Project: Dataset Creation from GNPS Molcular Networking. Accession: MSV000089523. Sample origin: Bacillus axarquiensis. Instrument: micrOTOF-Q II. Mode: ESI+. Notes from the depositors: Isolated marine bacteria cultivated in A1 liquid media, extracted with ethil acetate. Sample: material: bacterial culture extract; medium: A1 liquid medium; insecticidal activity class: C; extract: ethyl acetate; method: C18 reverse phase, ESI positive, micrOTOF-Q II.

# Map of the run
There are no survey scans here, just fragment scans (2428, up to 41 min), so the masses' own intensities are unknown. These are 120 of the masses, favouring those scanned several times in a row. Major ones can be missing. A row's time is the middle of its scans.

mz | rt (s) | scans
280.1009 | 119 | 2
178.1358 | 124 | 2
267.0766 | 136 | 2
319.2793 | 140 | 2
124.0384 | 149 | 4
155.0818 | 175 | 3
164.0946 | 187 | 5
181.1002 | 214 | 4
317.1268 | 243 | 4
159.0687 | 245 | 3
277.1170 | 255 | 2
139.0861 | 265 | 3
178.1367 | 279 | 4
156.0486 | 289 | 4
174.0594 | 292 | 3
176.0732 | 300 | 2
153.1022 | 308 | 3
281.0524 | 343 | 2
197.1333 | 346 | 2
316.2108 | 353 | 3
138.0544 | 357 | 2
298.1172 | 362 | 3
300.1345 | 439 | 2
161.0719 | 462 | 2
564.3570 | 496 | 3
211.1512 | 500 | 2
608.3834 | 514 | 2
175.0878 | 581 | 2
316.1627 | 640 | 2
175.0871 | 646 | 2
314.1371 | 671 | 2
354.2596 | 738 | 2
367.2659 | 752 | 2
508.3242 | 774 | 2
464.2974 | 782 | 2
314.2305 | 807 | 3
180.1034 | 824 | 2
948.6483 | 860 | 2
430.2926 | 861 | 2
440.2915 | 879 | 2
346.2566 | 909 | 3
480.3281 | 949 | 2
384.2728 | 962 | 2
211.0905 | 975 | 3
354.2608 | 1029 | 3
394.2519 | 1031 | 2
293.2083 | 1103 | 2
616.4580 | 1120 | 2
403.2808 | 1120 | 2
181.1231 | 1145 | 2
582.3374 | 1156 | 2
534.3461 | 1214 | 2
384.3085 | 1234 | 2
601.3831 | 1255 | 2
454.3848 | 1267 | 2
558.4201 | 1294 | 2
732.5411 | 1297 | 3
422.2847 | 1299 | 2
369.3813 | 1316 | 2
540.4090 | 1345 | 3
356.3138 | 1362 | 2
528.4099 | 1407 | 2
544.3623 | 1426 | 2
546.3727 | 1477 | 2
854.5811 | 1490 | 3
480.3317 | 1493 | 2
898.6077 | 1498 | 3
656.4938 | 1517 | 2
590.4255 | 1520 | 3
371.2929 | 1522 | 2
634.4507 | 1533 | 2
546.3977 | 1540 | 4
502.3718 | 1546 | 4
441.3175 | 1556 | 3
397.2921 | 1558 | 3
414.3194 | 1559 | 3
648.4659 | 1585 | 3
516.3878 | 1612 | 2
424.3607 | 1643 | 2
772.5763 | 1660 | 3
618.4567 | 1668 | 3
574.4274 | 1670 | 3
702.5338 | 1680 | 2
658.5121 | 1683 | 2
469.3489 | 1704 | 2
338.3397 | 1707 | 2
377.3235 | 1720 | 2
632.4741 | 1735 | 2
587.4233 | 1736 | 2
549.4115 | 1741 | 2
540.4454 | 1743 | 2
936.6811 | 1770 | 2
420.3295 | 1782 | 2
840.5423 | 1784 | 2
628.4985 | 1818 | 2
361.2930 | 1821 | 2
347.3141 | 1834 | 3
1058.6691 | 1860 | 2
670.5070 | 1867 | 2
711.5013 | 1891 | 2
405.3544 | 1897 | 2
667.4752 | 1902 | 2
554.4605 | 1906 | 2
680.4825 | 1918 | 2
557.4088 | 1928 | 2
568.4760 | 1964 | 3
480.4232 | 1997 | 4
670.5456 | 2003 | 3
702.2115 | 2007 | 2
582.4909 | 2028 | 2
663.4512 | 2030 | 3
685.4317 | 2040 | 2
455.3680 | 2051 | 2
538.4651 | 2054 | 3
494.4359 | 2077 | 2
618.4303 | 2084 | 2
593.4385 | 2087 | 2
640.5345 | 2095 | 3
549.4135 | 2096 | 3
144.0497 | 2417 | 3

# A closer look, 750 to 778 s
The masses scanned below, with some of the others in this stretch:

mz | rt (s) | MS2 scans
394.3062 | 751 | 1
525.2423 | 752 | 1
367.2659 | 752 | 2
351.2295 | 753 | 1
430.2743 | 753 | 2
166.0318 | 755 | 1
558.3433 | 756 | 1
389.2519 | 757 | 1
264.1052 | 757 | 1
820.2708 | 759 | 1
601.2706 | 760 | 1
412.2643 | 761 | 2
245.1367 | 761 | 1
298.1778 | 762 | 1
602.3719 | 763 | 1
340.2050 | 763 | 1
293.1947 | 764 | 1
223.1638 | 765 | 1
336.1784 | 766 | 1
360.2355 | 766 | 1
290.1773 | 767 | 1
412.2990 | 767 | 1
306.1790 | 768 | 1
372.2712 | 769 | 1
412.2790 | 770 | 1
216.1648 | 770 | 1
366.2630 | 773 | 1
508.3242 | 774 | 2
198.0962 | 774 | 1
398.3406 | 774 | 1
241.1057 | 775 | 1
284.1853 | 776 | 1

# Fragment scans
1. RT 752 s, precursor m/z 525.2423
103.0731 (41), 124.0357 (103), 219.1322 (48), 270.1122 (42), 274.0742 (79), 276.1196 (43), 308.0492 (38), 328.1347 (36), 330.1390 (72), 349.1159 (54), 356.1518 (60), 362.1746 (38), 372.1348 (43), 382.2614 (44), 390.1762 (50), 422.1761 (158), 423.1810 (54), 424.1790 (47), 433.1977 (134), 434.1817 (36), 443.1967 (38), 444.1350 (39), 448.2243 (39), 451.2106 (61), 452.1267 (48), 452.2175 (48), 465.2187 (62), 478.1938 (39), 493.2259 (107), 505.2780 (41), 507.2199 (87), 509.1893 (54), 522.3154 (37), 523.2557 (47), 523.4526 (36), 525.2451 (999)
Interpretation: Neutral losses: C2H4O2 to 465.2187, C3H9NO2 to 434.1817.

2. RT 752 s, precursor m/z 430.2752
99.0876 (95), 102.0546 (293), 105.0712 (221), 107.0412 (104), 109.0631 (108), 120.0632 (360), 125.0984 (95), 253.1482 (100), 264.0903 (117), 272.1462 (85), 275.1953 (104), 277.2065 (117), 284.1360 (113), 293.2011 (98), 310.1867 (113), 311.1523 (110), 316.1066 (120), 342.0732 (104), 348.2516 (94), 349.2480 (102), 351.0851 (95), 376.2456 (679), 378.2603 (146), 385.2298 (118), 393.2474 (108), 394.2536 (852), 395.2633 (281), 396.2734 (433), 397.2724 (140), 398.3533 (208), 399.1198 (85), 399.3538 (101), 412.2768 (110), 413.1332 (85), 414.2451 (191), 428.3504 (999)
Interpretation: Neutral losses: 2 H2O to 394.2536, 3 H2O to 376.2456. Fragments with one fitting formula: 120.0632 C4H10NO3+, 102.0546 C4H8NO2+.

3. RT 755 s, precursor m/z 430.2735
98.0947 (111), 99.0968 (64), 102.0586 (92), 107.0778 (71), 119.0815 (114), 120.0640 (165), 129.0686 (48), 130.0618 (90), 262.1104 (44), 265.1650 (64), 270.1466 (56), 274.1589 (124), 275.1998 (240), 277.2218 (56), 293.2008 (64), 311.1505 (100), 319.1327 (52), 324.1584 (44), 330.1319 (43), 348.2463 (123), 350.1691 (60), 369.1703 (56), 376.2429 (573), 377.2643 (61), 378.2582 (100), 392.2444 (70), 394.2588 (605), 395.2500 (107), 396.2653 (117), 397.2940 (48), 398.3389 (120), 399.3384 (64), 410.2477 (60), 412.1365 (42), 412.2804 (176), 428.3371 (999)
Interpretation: Neutral losses: 3 H2O to 376.2429. Fragments with one fitting formula: 120.0640 C4H10NO3+, 98.0947 C6H12N+.

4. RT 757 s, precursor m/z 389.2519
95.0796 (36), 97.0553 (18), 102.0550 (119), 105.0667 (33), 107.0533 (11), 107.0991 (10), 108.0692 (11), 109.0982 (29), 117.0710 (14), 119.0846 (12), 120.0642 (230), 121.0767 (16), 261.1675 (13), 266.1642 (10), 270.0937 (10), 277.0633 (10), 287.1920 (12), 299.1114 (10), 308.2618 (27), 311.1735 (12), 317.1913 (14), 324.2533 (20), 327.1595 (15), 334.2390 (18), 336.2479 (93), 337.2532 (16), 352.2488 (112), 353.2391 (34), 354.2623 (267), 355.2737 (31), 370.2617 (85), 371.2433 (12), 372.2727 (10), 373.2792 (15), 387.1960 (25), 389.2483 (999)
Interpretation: Fragments with one fitting formula: 120.0642 C4H10NO3+, 102.0550 C4H8NO2+.

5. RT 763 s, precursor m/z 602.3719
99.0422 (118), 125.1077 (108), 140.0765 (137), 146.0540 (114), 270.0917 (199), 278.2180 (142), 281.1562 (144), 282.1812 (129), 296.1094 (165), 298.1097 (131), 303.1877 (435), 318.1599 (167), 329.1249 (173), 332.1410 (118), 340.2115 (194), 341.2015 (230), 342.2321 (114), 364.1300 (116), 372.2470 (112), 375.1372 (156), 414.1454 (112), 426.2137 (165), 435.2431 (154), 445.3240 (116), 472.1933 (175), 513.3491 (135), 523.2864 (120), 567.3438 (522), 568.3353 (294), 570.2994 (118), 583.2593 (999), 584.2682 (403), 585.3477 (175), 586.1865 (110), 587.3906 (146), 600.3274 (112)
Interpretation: Neutral losses: NH3 to 585.3477. Fragments with one fitting formula: 125.1077 C7H13N2+.

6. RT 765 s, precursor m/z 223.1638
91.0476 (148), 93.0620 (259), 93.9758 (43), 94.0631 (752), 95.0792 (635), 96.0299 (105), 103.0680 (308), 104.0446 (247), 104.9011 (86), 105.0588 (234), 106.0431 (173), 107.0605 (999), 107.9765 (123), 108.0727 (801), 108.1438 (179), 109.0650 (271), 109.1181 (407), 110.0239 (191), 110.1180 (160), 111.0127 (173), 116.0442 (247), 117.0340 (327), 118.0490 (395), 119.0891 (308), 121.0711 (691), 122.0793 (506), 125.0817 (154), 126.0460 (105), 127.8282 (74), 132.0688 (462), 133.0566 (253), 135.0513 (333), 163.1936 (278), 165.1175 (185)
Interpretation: Fragments with one fitting formula: 122.0793 C4H12NO3+.

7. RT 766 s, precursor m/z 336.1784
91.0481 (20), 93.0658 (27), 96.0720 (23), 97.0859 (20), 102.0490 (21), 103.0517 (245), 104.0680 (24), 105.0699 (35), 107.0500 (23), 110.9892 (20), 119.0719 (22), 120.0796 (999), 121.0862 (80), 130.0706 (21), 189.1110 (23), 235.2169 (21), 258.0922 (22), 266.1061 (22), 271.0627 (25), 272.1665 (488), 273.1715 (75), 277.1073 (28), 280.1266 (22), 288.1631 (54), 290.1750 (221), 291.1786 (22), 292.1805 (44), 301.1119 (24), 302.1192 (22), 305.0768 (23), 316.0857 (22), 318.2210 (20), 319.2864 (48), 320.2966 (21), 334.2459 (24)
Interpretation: Best ion formula, uncertain: C18H26NO5+.
Peak assignments: 120.0796 C8H10N+ | 121.0862 C5H13O3+ | 290.1750 C17H24NO3+

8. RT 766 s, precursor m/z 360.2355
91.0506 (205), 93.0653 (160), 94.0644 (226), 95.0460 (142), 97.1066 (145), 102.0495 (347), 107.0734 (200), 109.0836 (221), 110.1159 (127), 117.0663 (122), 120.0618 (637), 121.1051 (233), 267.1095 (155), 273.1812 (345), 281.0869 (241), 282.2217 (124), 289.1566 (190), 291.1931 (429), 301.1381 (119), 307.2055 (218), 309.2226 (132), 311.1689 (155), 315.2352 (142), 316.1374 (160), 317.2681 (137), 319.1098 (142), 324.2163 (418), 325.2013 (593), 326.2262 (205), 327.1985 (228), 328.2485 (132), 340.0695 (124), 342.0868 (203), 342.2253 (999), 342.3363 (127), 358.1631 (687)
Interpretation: Best ion formula, uncertain: C18H34NO6+. Much of the strong signal is not assigned to this ion.

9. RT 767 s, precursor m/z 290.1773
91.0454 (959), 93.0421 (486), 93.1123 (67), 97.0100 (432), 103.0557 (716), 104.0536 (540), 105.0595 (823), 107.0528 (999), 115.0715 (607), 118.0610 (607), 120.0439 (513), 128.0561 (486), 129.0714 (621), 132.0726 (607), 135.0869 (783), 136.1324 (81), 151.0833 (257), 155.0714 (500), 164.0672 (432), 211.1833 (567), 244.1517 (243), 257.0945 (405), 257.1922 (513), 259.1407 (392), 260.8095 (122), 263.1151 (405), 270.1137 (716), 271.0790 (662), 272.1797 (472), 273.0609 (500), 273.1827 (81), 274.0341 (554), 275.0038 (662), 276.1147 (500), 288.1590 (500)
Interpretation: Candidate ion formulas, none certain: C14H28NO3S+ 0.27.

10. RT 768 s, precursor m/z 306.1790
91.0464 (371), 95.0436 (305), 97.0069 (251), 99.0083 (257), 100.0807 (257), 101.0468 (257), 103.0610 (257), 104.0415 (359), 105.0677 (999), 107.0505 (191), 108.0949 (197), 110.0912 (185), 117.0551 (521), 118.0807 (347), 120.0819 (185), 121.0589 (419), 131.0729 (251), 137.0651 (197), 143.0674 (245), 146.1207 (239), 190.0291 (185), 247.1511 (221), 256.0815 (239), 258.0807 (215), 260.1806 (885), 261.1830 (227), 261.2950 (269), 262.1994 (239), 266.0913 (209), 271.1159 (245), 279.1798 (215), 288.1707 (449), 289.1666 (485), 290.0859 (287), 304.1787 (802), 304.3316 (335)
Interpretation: Neutral losses: H2O to 288.1707. Fragments with one fitting formula: 99.0083 C4H3O3+.

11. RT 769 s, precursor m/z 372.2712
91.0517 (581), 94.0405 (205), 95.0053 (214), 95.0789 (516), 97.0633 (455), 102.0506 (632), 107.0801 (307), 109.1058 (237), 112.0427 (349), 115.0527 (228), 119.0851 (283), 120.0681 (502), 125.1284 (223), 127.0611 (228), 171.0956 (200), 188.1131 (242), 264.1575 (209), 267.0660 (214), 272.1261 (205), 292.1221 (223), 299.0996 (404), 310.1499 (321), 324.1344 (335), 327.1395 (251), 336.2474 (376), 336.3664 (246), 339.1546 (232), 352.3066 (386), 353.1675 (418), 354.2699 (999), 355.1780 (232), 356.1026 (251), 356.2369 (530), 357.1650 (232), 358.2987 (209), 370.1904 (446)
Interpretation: Best ion formula, uncertain: C20H38NO5+. This scan alone may not settle the call. Much of the strong signal is not assigned to this ion.

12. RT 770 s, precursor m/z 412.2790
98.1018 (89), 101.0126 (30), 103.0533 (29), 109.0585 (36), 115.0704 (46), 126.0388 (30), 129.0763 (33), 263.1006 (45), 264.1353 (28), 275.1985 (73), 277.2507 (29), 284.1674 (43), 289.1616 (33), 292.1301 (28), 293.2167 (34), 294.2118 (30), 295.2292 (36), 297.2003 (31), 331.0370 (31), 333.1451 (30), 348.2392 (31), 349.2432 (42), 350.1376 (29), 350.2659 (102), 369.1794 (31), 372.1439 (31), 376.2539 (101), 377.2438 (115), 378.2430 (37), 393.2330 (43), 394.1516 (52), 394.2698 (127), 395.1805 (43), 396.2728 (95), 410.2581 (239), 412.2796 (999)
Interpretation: Neutral losses: H2O to 394.2698, H2O + NH3 to 377.2438.

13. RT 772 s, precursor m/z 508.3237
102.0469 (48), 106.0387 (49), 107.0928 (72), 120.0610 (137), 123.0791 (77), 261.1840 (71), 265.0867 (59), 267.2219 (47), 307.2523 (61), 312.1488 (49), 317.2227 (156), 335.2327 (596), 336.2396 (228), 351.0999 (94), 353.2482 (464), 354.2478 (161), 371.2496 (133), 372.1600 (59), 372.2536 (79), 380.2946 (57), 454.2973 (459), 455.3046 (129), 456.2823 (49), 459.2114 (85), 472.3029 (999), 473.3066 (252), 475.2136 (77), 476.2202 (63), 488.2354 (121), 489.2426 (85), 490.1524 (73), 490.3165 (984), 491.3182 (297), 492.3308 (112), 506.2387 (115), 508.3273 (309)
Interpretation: Best ion formula, uncertain: C28H46NO7+.
Peak assignments: 123.0791 C8H11O+ | 261.1840 C17H25O2+ | 265.0867 C17H13O3+ | 336.2396 C16H34NO6+ | 353.2482 C17H37O7+ | 354.2478 C16H36NO7+ | 372.2536 C23H34NO3+ | 454.2973 C28H40NO4+ | 472.3029 C28H42NO5+ | 490.3165 C28H44NO6+ | 508.3273 C28H46NO7+ (precursor)

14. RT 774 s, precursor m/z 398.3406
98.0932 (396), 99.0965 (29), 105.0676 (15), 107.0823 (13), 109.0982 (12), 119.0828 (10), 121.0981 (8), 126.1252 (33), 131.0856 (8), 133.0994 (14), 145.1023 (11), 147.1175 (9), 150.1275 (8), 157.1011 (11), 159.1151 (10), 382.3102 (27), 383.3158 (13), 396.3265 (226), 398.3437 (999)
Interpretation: Ion formula C27H44NO+; adduct and structure open.

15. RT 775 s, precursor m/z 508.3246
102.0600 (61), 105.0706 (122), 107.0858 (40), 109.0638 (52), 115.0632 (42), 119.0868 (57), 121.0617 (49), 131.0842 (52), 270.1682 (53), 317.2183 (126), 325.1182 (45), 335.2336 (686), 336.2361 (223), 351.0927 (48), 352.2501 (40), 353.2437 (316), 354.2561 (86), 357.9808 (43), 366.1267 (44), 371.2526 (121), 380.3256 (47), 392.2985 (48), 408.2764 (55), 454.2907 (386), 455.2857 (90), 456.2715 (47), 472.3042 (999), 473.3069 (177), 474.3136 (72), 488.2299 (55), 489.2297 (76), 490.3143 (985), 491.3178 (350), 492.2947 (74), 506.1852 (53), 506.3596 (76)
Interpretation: Ion C28H46NO7+, likely [M+H]+ of C28H45NO7; structure open.
Peak assignments: 105.0706 C8H9+ | 107.0858 C8H11+ | 109.0638 C7H9O+ | 119.0868 C9H11+ | 131.0842 C10H11+ | 270.1682 C14H24NO4+ | 352.2501 C20H34NO4+ | 371.2526 C24H35O3+ | 392.2985 C20H42NO6+ | 408.2764 C23H38NO5+ | 454.2907 C28H40NO4+ | 456.2715 C27H38NO5+ | 472.3042 C28H42NO5+ | 490.3143 C28H44NO6+ | 492.2947 C27H42NO7+

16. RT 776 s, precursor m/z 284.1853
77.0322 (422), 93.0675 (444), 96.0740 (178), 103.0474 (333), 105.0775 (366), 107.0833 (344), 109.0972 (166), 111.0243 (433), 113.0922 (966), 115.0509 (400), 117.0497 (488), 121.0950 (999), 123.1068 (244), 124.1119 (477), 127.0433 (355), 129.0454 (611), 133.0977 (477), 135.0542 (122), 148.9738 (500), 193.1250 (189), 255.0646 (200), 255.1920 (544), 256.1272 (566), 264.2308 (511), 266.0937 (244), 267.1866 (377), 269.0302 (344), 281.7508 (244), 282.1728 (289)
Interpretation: Fragments with one fitting formula: 124.1119 C8H14N+, 121.0950 C4H13N2O2+.

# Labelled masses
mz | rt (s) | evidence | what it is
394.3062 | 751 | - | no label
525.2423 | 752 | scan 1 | no label
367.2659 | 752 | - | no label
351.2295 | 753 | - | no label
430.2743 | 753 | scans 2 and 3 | no label
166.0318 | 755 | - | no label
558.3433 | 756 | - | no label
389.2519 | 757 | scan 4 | no label
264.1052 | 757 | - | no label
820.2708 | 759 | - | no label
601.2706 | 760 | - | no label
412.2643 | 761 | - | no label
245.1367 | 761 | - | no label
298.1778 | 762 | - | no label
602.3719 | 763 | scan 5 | no label
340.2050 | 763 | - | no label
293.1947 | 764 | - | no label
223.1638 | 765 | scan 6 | no label
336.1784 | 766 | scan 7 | tentatively C18H26NO5+
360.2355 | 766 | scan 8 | tentatively C18H34NO6+ (the spectrum may be mixed)
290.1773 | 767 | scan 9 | no label
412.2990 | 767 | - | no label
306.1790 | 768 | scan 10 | no label
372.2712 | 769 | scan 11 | tentatively C20H38NO5+ (the spectrum may be mixed)
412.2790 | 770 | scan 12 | no label
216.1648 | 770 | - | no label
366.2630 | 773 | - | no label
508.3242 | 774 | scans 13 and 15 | probably C28H45NO7 [M+H]+
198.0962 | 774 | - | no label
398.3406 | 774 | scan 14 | probably C27H44NO+
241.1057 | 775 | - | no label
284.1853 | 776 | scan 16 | no label